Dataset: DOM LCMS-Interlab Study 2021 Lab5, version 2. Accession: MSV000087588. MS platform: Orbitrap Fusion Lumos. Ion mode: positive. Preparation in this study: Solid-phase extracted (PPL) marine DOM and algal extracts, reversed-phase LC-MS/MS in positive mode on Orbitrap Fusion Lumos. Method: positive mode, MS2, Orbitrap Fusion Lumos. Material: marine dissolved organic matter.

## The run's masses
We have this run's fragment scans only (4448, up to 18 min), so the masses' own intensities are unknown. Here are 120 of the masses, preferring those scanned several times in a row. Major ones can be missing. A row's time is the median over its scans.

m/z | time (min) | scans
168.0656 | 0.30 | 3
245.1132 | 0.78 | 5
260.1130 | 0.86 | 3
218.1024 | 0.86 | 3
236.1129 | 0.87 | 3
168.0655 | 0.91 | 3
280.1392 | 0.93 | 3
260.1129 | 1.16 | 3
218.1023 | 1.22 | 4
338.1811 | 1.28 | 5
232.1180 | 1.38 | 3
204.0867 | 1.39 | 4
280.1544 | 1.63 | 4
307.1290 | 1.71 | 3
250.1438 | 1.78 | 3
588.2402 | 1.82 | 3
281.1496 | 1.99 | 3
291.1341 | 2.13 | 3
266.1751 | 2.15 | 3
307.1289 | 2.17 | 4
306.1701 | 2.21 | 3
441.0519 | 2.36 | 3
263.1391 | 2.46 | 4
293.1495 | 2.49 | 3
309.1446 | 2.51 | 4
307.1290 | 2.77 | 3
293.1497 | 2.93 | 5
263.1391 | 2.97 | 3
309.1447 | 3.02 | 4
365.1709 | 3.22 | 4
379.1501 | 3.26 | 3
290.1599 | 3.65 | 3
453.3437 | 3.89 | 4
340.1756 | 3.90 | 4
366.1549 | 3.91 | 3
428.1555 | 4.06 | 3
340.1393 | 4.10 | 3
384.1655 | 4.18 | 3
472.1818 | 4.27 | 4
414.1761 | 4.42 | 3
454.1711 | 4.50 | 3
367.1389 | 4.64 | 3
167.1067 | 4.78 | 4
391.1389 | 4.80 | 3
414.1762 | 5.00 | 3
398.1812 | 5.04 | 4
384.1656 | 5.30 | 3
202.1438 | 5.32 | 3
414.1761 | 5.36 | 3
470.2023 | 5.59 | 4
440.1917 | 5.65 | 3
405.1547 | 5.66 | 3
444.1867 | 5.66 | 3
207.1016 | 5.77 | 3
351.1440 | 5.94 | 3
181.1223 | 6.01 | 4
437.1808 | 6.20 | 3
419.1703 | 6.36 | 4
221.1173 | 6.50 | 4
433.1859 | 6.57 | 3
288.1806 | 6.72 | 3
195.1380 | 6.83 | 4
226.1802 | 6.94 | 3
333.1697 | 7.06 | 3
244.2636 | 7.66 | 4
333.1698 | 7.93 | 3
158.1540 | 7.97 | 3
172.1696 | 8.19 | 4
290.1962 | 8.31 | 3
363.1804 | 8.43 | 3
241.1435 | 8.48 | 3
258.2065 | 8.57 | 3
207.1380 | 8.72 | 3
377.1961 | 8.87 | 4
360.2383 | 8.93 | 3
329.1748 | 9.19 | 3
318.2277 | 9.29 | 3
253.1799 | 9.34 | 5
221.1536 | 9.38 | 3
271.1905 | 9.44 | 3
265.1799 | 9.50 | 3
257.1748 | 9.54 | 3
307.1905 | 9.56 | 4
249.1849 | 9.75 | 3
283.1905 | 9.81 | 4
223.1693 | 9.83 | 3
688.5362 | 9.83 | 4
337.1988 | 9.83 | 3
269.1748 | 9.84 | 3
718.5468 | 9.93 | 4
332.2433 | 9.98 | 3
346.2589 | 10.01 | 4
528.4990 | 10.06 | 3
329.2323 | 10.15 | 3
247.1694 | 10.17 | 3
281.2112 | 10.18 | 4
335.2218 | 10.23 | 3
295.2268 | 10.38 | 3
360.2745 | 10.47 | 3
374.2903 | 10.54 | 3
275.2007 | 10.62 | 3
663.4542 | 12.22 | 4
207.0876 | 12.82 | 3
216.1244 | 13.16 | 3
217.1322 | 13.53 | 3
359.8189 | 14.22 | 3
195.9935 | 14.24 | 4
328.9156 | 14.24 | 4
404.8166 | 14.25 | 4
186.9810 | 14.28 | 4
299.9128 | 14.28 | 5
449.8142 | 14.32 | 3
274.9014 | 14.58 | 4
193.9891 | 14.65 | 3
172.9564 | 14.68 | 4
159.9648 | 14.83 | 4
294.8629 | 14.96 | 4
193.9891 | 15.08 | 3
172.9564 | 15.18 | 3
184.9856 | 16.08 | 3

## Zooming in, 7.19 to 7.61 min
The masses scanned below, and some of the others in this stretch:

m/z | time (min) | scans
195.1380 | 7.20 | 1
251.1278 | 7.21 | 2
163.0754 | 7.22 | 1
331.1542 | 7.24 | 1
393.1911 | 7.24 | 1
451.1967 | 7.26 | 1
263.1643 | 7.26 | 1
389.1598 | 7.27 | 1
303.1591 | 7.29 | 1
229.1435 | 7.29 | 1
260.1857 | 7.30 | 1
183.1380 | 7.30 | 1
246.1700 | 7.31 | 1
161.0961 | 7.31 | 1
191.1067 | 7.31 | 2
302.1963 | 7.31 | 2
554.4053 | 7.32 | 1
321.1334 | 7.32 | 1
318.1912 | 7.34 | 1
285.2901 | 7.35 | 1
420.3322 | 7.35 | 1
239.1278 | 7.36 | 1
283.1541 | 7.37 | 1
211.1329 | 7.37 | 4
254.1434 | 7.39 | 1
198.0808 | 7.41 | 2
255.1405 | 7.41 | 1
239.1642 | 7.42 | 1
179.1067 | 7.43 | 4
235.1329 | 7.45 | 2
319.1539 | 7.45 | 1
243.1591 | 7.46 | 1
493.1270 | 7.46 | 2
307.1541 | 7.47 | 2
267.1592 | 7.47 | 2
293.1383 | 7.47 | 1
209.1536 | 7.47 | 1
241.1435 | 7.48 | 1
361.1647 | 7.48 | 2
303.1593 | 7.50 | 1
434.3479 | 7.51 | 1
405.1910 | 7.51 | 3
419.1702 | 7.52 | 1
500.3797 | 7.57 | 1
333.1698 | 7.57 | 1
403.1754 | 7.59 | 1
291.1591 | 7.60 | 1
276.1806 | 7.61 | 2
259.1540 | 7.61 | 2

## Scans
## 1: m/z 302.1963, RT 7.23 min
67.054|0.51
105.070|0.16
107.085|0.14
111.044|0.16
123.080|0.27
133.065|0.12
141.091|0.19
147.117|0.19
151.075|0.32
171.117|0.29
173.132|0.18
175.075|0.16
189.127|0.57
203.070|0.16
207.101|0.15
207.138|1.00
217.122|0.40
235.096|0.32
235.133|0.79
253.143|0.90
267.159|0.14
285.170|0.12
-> Likely formula C15H24O5 ([M+NH4]+, ion C15H28NO5+). Estimated probability 0.98.
Annotated peaks: m/z 67.054 C5H7+; m/z 105.070 C8H9+; m/z 107.085 C8H11+; m/z 111.044 C6H7O2+; m/z 123.080 C8H11O+; m/z 133.065 C9H9O+; m/z 141.091 C8H13O2+; m/z 147.117 C11H15+; m/z 151.075 C9H11O2+; m/z 171.117 C13H15+; m/z 173.132 C13H17+; m/z 189.127 C13H17O+; m/z 207.101 C12H15O3+; m/z 207.138 C13H19O2+; m/z 217.122 C14H17O2+; m/z 235.133 C14H19O3+; m/z 253.143 C14H21O4+; m/z 267.159 C15H23O4+; m/z 285.170 C15H25O5+

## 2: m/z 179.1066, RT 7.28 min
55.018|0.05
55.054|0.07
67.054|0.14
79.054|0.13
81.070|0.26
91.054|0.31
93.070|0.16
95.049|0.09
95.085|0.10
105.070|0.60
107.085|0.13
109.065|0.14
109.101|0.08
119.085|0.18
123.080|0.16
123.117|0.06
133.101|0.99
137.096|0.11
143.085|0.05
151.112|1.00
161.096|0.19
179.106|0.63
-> Composition C11H15O2+; not identified further. Estimated probability 1.00.
Annotated peaks: m/z 55.018 C3H3O+; m/z 55.054 C4H7+; m/z 67.054 C5H7+; m/z 79.054 C6H7+; m/z 81.070 C6H9+; m/z 91.054 C7H7+; m/z 93.070 C7H9+; m/z 95.049 C6H7O+; m/z 95.085 C7H11+; m/z 105.070 C8H9+; m/z 107.085 C8H11+; m/z 109.065 C7H9O+; m/z 109.101 C8H13+; m/z 119.085 C9H11+; m/z 123.080 C8H11O+; m/z 123.117 C9H15+; m/z 133.101 C10H13+; m/z 137.096 C9H13O+; m/z 143.085 C11H11+; m/z 151.112 C10H15O+; m/z 161.096 C11H13O+; m/z 179.106 C11H15O2+ (precursor)

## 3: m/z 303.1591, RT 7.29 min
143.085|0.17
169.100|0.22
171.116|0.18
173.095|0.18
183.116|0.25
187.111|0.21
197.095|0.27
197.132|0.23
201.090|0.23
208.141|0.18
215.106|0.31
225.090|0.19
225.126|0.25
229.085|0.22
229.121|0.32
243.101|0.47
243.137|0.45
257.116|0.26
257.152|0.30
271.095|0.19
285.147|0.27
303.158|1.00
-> Composition C18H23O4+; not identified further. May be an in-source fragment. Estimated probability 0.99.
Annotated peaks: m/z 143.085 C11H11+; m/z 169.100 C13H13+; m/z 171.116 C13H15+; m/z 173.095 C12H13O+; m/z 183.116 C14H15+; m/z 187.111 C13H15O+; m/z 197.095 C14H13O+; m/z 197.132 C15H17+; m/z 201.090 C13H13O2+; m/z 215.106 C14H15O2+; m/z 225.090 C15H13O2+; m/z 225.126 C16H17O+; m/z 229.085 C14H13O3+; m/z 229.121 C15H17O2+; m/z 243.101 C15H15O3+; m/z 243.137 C16H19O2+; m/z 257.116 C16H17O3+; m/z 257.152 C17H21O2+; m/z 285.147 C18H21O3+; m/z 303.158 C18H23O4+ (precursor)

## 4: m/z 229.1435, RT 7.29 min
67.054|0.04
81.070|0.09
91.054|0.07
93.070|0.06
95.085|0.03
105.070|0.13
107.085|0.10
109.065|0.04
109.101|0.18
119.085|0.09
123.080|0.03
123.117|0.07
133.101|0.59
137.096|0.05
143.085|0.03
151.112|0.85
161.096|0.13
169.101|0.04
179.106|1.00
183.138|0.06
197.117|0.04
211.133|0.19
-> Composition C12H21O4+; not identified further. Estimated probability 1.00.
Annotated peaks: m/z 67.054 C5H7+; m/z 81.070 C6H9+; m/z 91.054 C7H7+; m/z 93.070 C7H9+; m/z 105.070 C8H9+; m/z 107.085 C8H11+; m/z 109.065 C7H9O+; m/z 109.101 C8H13+; m/z 119.085 C9H11+; m/z 123.117 C9H15+; m/z 133.101 C10H13+; m/z 137.096 C9H13O+; m/z 151.112 C10H15O+; m/z 161.096 C11H13O+; m/z 179.106 C11H15O2+; m/z 183.138 C11H19O2+; m/z 211.133 C12H19O3+

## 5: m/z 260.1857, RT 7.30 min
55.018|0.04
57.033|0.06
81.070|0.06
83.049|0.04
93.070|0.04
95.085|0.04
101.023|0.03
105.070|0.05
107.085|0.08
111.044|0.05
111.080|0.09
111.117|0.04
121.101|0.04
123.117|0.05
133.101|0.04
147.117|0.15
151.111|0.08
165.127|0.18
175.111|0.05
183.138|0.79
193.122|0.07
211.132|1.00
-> Composition C13H26NO4+; not identified further. Estimated probability 1.00.
Annotated peaks: m/z 55.018 C3H3O+; m/z 57.033 C3H5O+; m/z 81.070 C6H9+; m/z 95.085 C7H11+; m/z 105.070 C8H9+; m/z 107.085 C8H11+; m/z 111.044 C6H7O2+; m/z 111.080 C7H11O+; m/z 123.117 C9H15+; m/z 133.101 C10H13+; m/z 147.117 C11H15+; m/z 151.111 C10H15O+; m/z 165.127 C11H17O+; m/z 175.111 C12H15O+; m/z 183.138 C11H19O2+; m/z 193.122 C12H17O2+; m/z 211.132 C12H19O3+

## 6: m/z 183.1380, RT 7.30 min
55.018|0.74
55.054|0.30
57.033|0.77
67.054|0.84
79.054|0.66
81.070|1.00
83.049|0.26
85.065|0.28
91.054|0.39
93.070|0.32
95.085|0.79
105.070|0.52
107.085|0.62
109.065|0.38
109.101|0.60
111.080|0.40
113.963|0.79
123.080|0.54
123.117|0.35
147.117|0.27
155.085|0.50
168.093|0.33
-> Composition C11H19O2+; not identified further. Estimated probability 1.00.
Annotated peaks: m/z 55.018 C3H3O+; m/z 55.054 C4H7+; m/z 57.033 C3H5O+; m/z 67.054 C5H7+; m/z 79.054 C6H7+; m/z 81.070 C6H9+; m/z 83.049 C5H7O+; m/z 85.065 C5H9O+; m/z 91.054 C7H7+; m/z 93.070 C7H9+; m/z 95.085 C7H11+; m/z 105.070 C8H9+; m/z 107.085 C8H11+; m/z 109.065 C7H9O+; m/z 109.101 C8H13+; m/z 111.080 C7H11O+; m/z 123.080 C8H11O+; m/z 123.117 C9H15+; m/z 147.117 C11H15+

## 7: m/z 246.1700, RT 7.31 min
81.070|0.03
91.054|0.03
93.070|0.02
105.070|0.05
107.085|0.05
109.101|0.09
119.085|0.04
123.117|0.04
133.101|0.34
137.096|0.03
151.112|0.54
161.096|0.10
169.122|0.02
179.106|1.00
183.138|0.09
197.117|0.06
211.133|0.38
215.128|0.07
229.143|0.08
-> Composition C12H24NO4+; not identified further. Estimated probability 1.00.
Annotated peaks: m/z 105.070 C8H9+; m/z 107.085 C8H11+; m/z 109.101 C8H13+; m/z 119.085 C9H11+; m/z 123.117 C9H15+; m/z 133.101 C10H13+; m/z 151.112 C10H15O+; m/z 161.096 C11H13O+; m/z 179.106 C11H15O2+; m/z 183.138 C11H19O2+; m/z 197.117 C11H17O3+; m/z 211.133 C12H19O3+; m/z 215.128 C11H19O4+; m/z 229.143 C12H21O4+

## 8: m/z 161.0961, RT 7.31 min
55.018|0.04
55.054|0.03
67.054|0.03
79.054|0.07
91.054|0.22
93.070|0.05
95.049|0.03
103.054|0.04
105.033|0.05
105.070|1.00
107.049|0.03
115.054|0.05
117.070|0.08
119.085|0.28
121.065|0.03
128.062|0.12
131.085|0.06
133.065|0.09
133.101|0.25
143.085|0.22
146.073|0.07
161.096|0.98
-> Composition C11H13O+; not identified further. Estimated probability 1.00.
Annotated peaks: m/z 55.018 C3H3O+; m/z 79.054 C6H7+; m/z 91.054 C7H7+; m/z 93.070 C7H9+; m/z 105.033 C7H5O+; m/z 105.070 C8H9+; m/z 115.054 C9H7+; m/z 117.070 C9H9+; m/z 119.085 C9H11+; m/z 128.062 C10H8+•; m/z 131.085 C10H11+; m/z 133.065 C9H9O+; m/z 133.101 C10H13+; m/z 143.085 C11H11+; m/z 161.096 C11H13O+ (precursor)

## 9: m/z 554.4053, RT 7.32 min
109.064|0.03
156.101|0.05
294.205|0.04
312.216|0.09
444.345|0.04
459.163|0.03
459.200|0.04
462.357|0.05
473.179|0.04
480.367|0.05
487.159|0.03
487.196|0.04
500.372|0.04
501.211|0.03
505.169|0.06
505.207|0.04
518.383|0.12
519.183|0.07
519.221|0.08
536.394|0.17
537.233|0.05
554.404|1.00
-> Ion formula probably C31H56NO7+.

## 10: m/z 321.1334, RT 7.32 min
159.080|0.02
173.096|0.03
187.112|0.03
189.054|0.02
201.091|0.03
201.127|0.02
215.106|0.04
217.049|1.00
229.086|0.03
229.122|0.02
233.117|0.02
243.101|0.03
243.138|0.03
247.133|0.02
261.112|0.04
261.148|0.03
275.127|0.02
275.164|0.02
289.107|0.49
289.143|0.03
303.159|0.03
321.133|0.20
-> Likely formula C17H20O6 ([M+H]+, ion C17H21O6+). Estimated probability 0.95.
Annotated peaks: m/z 217.049 C12H9O4+; m/z 261.112 C15H17O4+; m/z 289.107 C16H17O5+; m/z 321.133 C17H21O6+ (precursor)

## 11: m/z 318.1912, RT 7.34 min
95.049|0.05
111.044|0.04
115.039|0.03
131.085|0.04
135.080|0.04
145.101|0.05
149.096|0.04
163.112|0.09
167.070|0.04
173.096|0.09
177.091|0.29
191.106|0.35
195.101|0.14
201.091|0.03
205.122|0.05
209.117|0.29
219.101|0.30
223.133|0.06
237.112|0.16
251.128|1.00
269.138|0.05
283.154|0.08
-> Likely formula C15H24O6 ([M+NH4]+, ion C15H28NO6+). Estimated probability 0.99.
Annotated peaks: m/z 95.049 C6H7O+; m/z 111.044 C6H7O2+; m/z 135.080 C9H11O+; m/z 145.101 C11H13+; m/z 149.096 C10H13O+; m/z 163.112 C11H15O+; m/z 167.070 C9H11O3+; m/z 173.096 C12H13O+; m/z 191.106 C12H15O2+; m/z 205.122 C13H17O2+; m/z 209.117 C12H17O3+; m/z 219.101 C13H15O3+; m/z 223.133 C13H19O3+; m/z 237.112 C13H17O4+; m/z 251.128 C14H19O4+; m/z 269.138 C14H21O5+; m/z 283.154 C15H23O5+

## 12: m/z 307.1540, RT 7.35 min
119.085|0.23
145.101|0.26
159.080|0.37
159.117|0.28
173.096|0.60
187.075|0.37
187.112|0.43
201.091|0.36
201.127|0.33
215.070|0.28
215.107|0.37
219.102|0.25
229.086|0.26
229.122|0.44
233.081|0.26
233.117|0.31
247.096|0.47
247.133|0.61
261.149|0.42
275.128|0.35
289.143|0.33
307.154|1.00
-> Composition C17H23O5+; not identified further. Estimated probability 1.00.
Annotated peaks: m/z 119.085 C9H11+; m/z 145.101 C11H13+; m/z 159.080 C11H11O+; m/z 159.117 C12H15+; m/z 173.096 C12H13O+; m/z 187.075 C12H11O2+; m/z 187.112 C13H15O+; m/z 201.091 C13H13O2+; m/z 201.127 C14H17O+; m/z 215.107 C14H15O2+; m/z 219.102 C13H15O3+; m/z 229.086 C14H13O3+; m/z 229.122 C15H17O2+; m/z 233.081 C13H13O4+; m/z 233.117 C14H17O3+; m/z 247.096 C14H15O4+; m/z 247.133 C15H19O3+; m/z 261.149 C16H21O3+; m/z 275.128 C16H19O4+; m/z 289.143 C17H21O4+; m/z 307.154 C17H23O5+ (precursor)

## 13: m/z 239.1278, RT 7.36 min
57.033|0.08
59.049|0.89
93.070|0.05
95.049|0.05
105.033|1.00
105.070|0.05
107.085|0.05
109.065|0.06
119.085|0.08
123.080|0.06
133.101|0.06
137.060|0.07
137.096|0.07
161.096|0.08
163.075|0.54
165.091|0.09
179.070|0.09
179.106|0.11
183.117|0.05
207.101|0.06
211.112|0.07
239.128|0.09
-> Likely formula C13H18O4 ([M+H]+, ion C13H19O4+). Estimated probability 0.87.
Annotated peaks: m/z 57.033 C3H5O+; m/z 59.049 C3H7O+; m/z 93.070 C7H9+; m/z 95.049 C6H7O+; m/z 105.033 C7H5O+; m/z 105.070 C8H9+; m/z 107.085 C8H11+; m/z 109.065 C7H9O+; m/z 119.085 C9H11+; m/z 123.080 C8H11O+; m/z 133.101 C10H13+; m/z 137.060 C8H9O2+; m/z 137.096 C9H13O+; m/z 161.096 C11H13O+; m/z 163.075 C10H11O2+; m/z 165.091 C10H13O2+; m/z 179.070 C10H11O3+; m/z 179.106 C11H15O2+; m/z 207.101 C12H15O3+; m/z 239.128 C13H19O4+ (precursor)

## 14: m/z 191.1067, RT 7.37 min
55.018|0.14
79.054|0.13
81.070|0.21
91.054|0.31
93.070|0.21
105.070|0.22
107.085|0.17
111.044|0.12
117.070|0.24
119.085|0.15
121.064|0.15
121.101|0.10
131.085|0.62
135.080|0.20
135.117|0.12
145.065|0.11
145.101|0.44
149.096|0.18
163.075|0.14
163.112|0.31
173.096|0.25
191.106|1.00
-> Composition C12H15O2+; not identified further. Estimated probability 1.00.
Annotated peaks: m/z 55.018 C3H3O+; m/z 79.054 C6H7+; m/z 81.070 C6H9+; m/z 91.054 C7H7+; m/z 93.070 C7H9+; m/z 105.070 C8H9+; m/z 107.085 C8H11+; m/z 111.044 C6H7O2+; m/z 117.070 C9H9+; m/z 119.085 C9H11+; m/z 121.064 C8H9O+; m/z 121.101 C9H13+; m/z 131.085 C10H11+; m/z 135.080 C9H11O+; m/z 135.117 C10H15+; m/z 145.065 C10H9O+; m/z 145.101 C11H13+; m/z 149.096 C10H13O+; m/z 163.075 C10H11O2+; m/z 163.112 C11H15O+; m/z 173.096 C12H13O+; m/z 191.106 C12H15O2+ (precursor)

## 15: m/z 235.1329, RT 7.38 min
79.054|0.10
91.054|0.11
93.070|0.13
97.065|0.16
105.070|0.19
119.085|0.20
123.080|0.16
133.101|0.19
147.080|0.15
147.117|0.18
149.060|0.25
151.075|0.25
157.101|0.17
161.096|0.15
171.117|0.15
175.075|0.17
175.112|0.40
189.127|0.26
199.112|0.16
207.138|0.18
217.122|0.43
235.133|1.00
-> Composition C14H19O3+; not identified further. Estimated probability 1.00.
Annotated peaks: m/z 79.054 C6H7+; m/z 91.054 C7H7+; m/z 93.070 C7H9+; m/z 97.065 C6H9O+; m/z 105.070 C8H9+; m/z 119.085 C9H11+; m/z 123.080 C8H11O+; m/z 133.101 C10H13+; m/z 147.080 C10H11O+; m/z 147.117 C11H15+; m/z 149.060 C9H9O2+; m/z 151.075 C9H11O2+; m/z 157.101 C12H13+; m/z 161.096 C11H13O+; m/z 171.117 C13H15+; m/z 175.075 C11H11O2+; m/z 175.112 C12H15O+; m/z 189.127 C13H17O+; m/z 199.112 C14H15O+; m/z 207.138 C13H19O2+; m/z 217.122 C14H17O2+; m/z 235.133 C14H19O3+ (precursor)

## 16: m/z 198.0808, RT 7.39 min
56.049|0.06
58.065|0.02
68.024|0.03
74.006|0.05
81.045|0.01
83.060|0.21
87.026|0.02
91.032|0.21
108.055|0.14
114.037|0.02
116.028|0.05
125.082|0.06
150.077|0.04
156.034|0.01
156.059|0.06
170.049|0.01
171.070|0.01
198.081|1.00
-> Composition C7H12N5S+; not identified further. Estimated probability 1.00. Class: Triazines.
Annotated peaks: m/z 56.049 C3H6N+; m/z 58.065 C3H8N+; m/z 74.006 C2H4NS+; m/z 81.045 C4H5N2+; m/z 83.060 C4H7N2+; m/z 87.026 C4H7S+; m/z 91.032 C2H7N2S+; m/z 108.055 C5H6N3+; m/z 114.037 C5H8NS+; m/z 116.028 C3H6N3S+; m/z 125.082 C5H9N4+; m/z 150.077 C6H8N5+; m/z 156.059 C6H10N3S+; m/z 170.049 C5H8N5S+; m/z 198.081 C7H12N5S+ (precursor)

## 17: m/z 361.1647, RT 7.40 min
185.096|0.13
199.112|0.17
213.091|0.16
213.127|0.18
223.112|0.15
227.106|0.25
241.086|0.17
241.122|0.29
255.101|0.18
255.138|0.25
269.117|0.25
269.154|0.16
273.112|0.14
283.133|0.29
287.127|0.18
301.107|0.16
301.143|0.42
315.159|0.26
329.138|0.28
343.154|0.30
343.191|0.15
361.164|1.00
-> Composition C20H25O6+; not identified further. Estimated probability 1.00.
Annotated peaks: m/z 185.096 C13H13O+; m/z 199.112 C14H15O+; m/z 213.091 C14H13O2+; m/z 213.127 C15H17O+; m/z 223.112 C16H15O+; m/z 227.106 C15H15O2+; m/z 241.086 C15H13O3+; m/z 241.122 C16H17O2+; m/z 255.101 C16H15O3+; m/z 255.138 C17H19O2+; m/z 269.117 C17H17O3+; m/z 269.154 C18H21O2+; m/z 273.112 C16H17O4+; m/z 283.133 C18H19O3+; m/z 287.127 C17H19O4+; m/z 301.107 C17H17O5+; m/z 301.143 C18H21O4+; m/z 315.159 C19H23O4+; m/z 329.138 C19H21O5+; m/z 343.154 C20H23O5+; m/z 361.164 C20H25O6+ (precursor)

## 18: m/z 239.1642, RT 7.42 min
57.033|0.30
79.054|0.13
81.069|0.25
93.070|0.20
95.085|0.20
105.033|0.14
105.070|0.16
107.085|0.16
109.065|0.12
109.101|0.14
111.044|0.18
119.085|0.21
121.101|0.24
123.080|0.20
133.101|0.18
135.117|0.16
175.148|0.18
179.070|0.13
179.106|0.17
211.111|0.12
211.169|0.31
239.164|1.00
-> Composition C14H23O3+; not identified further. Estimated probability 1.00.
Annotated peaks: m/z 57.033 C3H5O+; m/z 79.054 C6H7+; m/z 81.069 C6H9+; m/z 93.070 C7H9+; m/z 95.085 C7H11+; m/z 105.033 C7H5O+; m/z 105.070 C8H9+; m/z 107.085 C8H11+; m/z 109.065 C7H9O+; m/z 109.101 C8H13+; m/z 111.044 C6H7O2+; m/z 119.085 C9H11+; m/z 121.101 C9H13+; m/z 123.080 C8H11O+; m/z 133.101 C10H13+; m/z 135.117 C10H15+; m/z 175.148 C13H19+; m/z 179.106 C11H15O2+; m/z 211.169 C13H23O2+; m/z 239.164 C14H23O3+ (precursor)

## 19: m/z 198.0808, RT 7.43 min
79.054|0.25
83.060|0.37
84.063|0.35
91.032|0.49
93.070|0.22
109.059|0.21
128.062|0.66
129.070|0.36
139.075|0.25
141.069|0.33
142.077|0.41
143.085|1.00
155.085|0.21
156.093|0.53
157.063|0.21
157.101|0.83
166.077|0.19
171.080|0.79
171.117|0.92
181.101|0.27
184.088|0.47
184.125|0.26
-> Ion formula probably C7H12N5S+. Much of the strong signal is not assigned to this ion.

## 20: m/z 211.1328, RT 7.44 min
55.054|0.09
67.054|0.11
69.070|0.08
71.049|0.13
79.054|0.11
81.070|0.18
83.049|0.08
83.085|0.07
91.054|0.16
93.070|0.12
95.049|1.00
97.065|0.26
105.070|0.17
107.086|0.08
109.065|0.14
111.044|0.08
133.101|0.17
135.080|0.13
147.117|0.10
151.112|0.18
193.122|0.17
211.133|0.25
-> Composition C12H19O3+; not identified further. Estimated probability 1.00.
Annotated peaks: m/z 55.054 C4H7+; m/z 67.054 C5H7+; m/z 69.070 C5H9+; m/z 71.049 C4H7O+; m/z 79.054 C6H7+; m/z 81.070 C6H9+; m/z 83.049 C5H7O+; m/z 83.085 C6H11+; m/z 91.054 C7H7+; m/z 93.070 C7H9+; m/z 95.049 C6H7O+; m/z 97.065 C6H9O+; m/z 105.070 C8H9+; m/z 107.086 C8H11+; m/z 109.065 C7H9O+; m/z 111.044 C6H7O2+; m/z 133.101 C10H13+; m/z 135.080 C9H11O+; m/z 147.117 C11H15+; m/z 151.112 C10H15O+; m/z 193.122 C12H17O2+; m/z 211.133 C12H19O3+ (precursor)

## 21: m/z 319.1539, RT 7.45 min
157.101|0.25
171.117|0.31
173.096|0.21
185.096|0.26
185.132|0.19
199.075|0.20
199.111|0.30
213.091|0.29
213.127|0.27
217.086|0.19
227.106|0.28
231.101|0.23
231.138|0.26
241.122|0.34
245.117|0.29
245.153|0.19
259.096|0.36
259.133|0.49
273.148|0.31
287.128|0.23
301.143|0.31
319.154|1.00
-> Composition C18H23O5+; not identified further. Estimated probability 1.00.
Annotated peaks: m/z 157.101 C12H13+; m/z 171.117 C13H15+; m/z 173.096 C12H13O+; m/z 185.096 C13H13O+; m/z 185.132 C14H17+; m/z 199.075 C13H11O2+; m/z 199.111 C14H15O+; m/z 213.091 C14H13O2+; m/z 213.127 C15H17O+; m/z 217.086 C13H13O3+; m/z 227.106 C15H15O2+; m/z 231.101 C14H15O3+; m/z 231.138 C15H19O2+; m/z 241.122 C16H17O2+; m/z 245.117 C15H17O3+; m/z 245.153 C16H21O2+; m/z 259.096 C15H15O4+; m/z 259.133 C16H19O3+; m/z 273.148 C17H21O3+; m/z 287.128 C17H19O4+; m/z 301.143 C18H21O4+; m/z 319.154 C18H23O5+ (precursor)

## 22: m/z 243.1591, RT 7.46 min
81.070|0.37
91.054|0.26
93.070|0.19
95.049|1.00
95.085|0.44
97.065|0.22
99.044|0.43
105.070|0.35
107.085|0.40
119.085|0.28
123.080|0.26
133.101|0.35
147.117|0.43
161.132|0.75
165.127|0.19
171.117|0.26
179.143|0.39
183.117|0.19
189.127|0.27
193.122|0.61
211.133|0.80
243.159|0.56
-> Likely formula C13H22O4 ([M+H]+, ion C13H23O4+). Estimated probability 0.96.
Annotated peaks: m/z 81.070 C6H9+; m/z 91.054 C7H7+; m/z 93.070 C7H9+; m/z 95.049 C6H7O+; m/z 95.085 C7H11+; m/z 97.065 C6H9O+; m/z 99.044 C5H7O2+; m/z 105.070 C8H9+; m/z 107.085 C8H11+; m/z 119.085 C9H11+; m/z 123.080 C8H11O+; m/z 133.101 C10H13+; m/z 147.117 C11H15+; m/z 161.132 C12H17+; m/z 165.127 C11H17O+; m/z 171.117 C13H15+; m/z 179.143 C12H19O+; m/z 189.127 C13H17O+; m/z 193.122 C12H17O2+; m/z 211.133 C12H19O3+; m/z 243.159 C13H23O4+ (precursor)

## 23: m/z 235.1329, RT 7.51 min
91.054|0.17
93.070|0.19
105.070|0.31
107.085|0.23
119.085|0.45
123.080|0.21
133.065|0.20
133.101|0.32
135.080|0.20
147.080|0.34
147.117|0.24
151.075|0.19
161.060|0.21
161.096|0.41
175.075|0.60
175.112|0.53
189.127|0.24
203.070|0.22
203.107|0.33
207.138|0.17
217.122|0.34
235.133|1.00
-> Composition C14H19O3+; not identified further. Estimated probability 1.00.
Annotated peaks: m/z 91.054 C7H7+; m/z 93.070 C7H9+; m/z 105.070 C8H9+; m/z 107.085 C8H11+; m/z 119.085 C9H11+; m/z 123.080 C8H11O+; m/z 133.065 C9H9O+; m/z 133.101 C10H13+; m/z 135.080 C9H11O+; m/z 147.080 C10H11O+; m/z 147.117 C11H15+; m/z 151.075 C9H11O2+; m/z 161.060 C10H9O2+; m/z 161.096 C11H13O+; m/z 175.075 C11H11O2+; m/z 175.112 C12H15O+; m/z 189.127 C13H17O+; m/z 203.107 C13H15O2+; m/z 207.138 C13H19O2+; m/z 217.122 C14H17O2+; m/z 235.133 C14H19O3+ (precursor)

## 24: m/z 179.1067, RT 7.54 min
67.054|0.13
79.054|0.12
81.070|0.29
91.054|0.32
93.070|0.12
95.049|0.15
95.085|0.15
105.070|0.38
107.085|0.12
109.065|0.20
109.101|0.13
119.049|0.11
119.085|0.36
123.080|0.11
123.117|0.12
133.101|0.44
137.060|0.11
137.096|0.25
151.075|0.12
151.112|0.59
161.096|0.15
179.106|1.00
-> Composition C11H15O2+; not identified further. Estimated probability 1.00.
Annotated peaks: m/z 67.054 C5H7+; m/z 79.054 C6H7+; m/z 81.070 C6H9+; m/z 91.054 C7H7+; m/z 93.070 C7H9+; m/z 95.049 C6H7O+; m/z 95.085 C7H11+; m/z 105.070 C8H9+; m/z 107.085 C8H11+; m/z 109.065 C7H9O+; m/z 109.101 C8H13+; m/z 119.049 C8H7O+; m/z 119.085 C9H11+; m/z 123.080 C8H11O+; m/z 123.117 C9H15+; m/z 133.101 C10H13+; m/z 137.060 C8H9O2+; m/z 137.096 C9H13O+; m/z 151.075 C9H11O2+; m/z 151.112 C10H15O+; m/z 161.096 C11H13O+; m/z 179.106 C11H15O2+ (precursor)

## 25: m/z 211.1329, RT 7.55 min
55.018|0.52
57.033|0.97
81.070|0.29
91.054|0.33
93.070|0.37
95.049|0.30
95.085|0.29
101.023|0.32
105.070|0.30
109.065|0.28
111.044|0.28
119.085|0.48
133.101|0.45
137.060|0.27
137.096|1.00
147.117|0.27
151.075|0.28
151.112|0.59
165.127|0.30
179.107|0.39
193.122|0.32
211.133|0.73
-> Composition C12H19O3+; not identified further. Estimated probability 1.00.
Annotated peaks: m/z 55.018 C3H3O+; m/z 57.033 C3H5O+; m/z 81.070 C6H9+; m/z 91.054 C7H7+; m/z 93.070 C7H9+; m/z 95.049 C6H7O+; m/z 95.085 C7H11+; m/z 101.023 C4H5O3+; m/z 105.070 C8H9+; m/z 109.065 C7H9O+; m/z 111.044 C6H7O2+; m/z 119.085 C9H11+; m/z 133.101 C10H13+; m/z 137.060 C8H9O2+; m/z 137.096 C9H13O+; m/z 147.117 C11H15+; m/z 151.075 C9H11O2+; m/z 151.112 C10H15O+; m/z 165.127 C11H17O+; m/z 179.107 C11H15O2+; m/z 193.122 C12H17O2+; m/z 211.133 C12H19O3+ (precursor)

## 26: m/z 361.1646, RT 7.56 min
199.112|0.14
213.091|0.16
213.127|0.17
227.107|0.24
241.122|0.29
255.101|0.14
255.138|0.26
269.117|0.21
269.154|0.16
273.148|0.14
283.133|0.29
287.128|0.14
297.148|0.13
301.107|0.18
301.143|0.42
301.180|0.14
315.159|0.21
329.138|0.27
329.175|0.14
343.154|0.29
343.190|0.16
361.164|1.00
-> Composition C20H25O6+; not identified further. Estimated probability 1.00.
Annotated peaks: m/z 199.112 C14H15O+; m/z 213.091 C14H13O2+; m/z 213.127 C15H17O+; m/z 227.107 C15H15O2+; m/z 241.122 C16H17O2+; m/z 255.101 C16H15O3+; m/z 255.138 C17H19O2+; m/z 269.117 C17H17O3+; m/z 269.154 C18H21O2+; m/z 273.148 C17H21O3+; m/z 283.133 C18H19O3+; m/z 287.128 C17H19O4+; m/z 297.148 C19H21O3+; m/z 301.107 C17H17O5+; m/z 301.143 C18H21O4+; m/z 315.159 C19H23O4+; m/z 329.138 C19H21O5+; m/z 343.154 C20H23O5+; m/z 361.164 C20H25O6+ (precursor)

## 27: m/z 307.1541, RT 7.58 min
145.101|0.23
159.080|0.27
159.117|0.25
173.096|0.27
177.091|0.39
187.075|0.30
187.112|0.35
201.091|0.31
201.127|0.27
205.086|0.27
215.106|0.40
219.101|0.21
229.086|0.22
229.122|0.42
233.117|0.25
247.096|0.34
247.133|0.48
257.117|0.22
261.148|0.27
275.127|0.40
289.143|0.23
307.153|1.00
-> Composition C17H23O5+; not identified further. Estimated probability 1.00.
Annotated peaks: m/z 145.101 C11H13+; m/z 159.080 C11H11O+; m/z 159.117 C12H15+; m/z 173.096 C12H13O+; m/z 177.091 C11H13O2+; m/z 187.075 C12H11O2+; m/z 187.112 C13H15O+; m/z 201.091 C13H13O2+; m/z 201.127 C14H17O+; m/z 205.086 C12H13O3+; m/z 215.106 C14H15O2+; m/z 219.101 C13H15O3+; m/z 229.086 C14H13O3+; m/z 229.122 C15H17O2+; m/z 233.117 C14H17O3+; m/z 247.096 C14H15O4+; m/z 247.133 C15H19O3+; m/z 257.117 C16H17O3+; m/z 261.148 C16H21O3+; m/z 275.127 C16H19O4+; m/z 289.143 C17H21O4+; m/z 307.153 C17H23O5+ (precursor)

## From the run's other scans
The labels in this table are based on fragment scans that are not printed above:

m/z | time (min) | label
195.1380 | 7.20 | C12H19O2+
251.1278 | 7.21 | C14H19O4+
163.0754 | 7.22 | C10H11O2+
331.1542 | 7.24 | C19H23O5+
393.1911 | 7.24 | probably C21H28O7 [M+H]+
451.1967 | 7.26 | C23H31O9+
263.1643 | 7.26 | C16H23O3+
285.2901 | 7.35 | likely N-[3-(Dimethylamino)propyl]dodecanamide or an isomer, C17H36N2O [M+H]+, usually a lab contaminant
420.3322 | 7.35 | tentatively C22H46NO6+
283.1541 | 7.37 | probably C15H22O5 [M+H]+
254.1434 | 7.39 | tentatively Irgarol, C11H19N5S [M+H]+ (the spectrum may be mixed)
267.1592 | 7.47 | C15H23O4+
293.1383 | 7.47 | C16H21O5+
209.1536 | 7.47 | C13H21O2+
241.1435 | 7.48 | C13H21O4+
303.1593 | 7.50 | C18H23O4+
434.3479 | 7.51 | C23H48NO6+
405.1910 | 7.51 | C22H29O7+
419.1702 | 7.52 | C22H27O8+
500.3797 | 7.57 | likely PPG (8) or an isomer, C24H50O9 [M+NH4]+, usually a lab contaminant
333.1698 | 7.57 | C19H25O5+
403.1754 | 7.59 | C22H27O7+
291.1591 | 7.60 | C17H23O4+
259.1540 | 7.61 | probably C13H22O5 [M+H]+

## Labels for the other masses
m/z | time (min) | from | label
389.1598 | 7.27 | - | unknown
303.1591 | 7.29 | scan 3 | C18H23O4+
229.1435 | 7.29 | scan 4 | C12H21O4+
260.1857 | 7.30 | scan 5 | C13H26NO4+
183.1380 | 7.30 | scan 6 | C11H19O2+
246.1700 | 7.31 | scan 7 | C12H24NO4+
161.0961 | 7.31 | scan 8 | C11H13O+
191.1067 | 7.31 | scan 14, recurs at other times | C12H15O2+ (perhaps background, or a peak's tail)
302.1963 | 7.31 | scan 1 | probably C15H24O5 [M+NH4]+
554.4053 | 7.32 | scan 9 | tentatively C31H56NO7+
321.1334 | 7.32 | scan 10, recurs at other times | probably C17H20O6 [M+H]+ (perhaps background, or a peak's tail)
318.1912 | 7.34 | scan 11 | probably C15H24O6 [M+NH4]+
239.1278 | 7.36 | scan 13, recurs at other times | probably C13H18O4 [M+H]+ (perhaps background, or a peak's tail)
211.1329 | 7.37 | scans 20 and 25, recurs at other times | C12H19O3+ (perhaps background, or a peak's tail)
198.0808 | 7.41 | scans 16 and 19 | C7H12N5S+
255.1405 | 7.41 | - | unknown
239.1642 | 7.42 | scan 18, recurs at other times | C14H23O3+ (perhaps background, or a peak's tail)
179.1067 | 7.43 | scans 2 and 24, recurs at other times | C11H15O2+ (perhaps background, or a peak's tail)
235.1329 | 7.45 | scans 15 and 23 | C14H19O3+
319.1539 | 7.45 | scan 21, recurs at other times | C18H23O5+ (perhaps background, or a peak's tail)
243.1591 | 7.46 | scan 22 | probably C13H22O4 [M+H]+
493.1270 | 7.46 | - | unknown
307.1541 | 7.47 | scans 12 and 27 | C17H23O5+
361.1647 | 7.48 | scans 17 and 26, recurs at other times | C20H25O6+ (perhaps background, or a peak's tail)
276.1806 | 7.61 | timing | probably [M+NH4]+ of the molecule that gives 259.1540 (C13H22O5)

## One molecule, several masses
- At 7.61 min, 2 masses probably come from one molecule, C13H22O5: 259.1540 [M+H]+ and 276.1806 [M+NH4]+.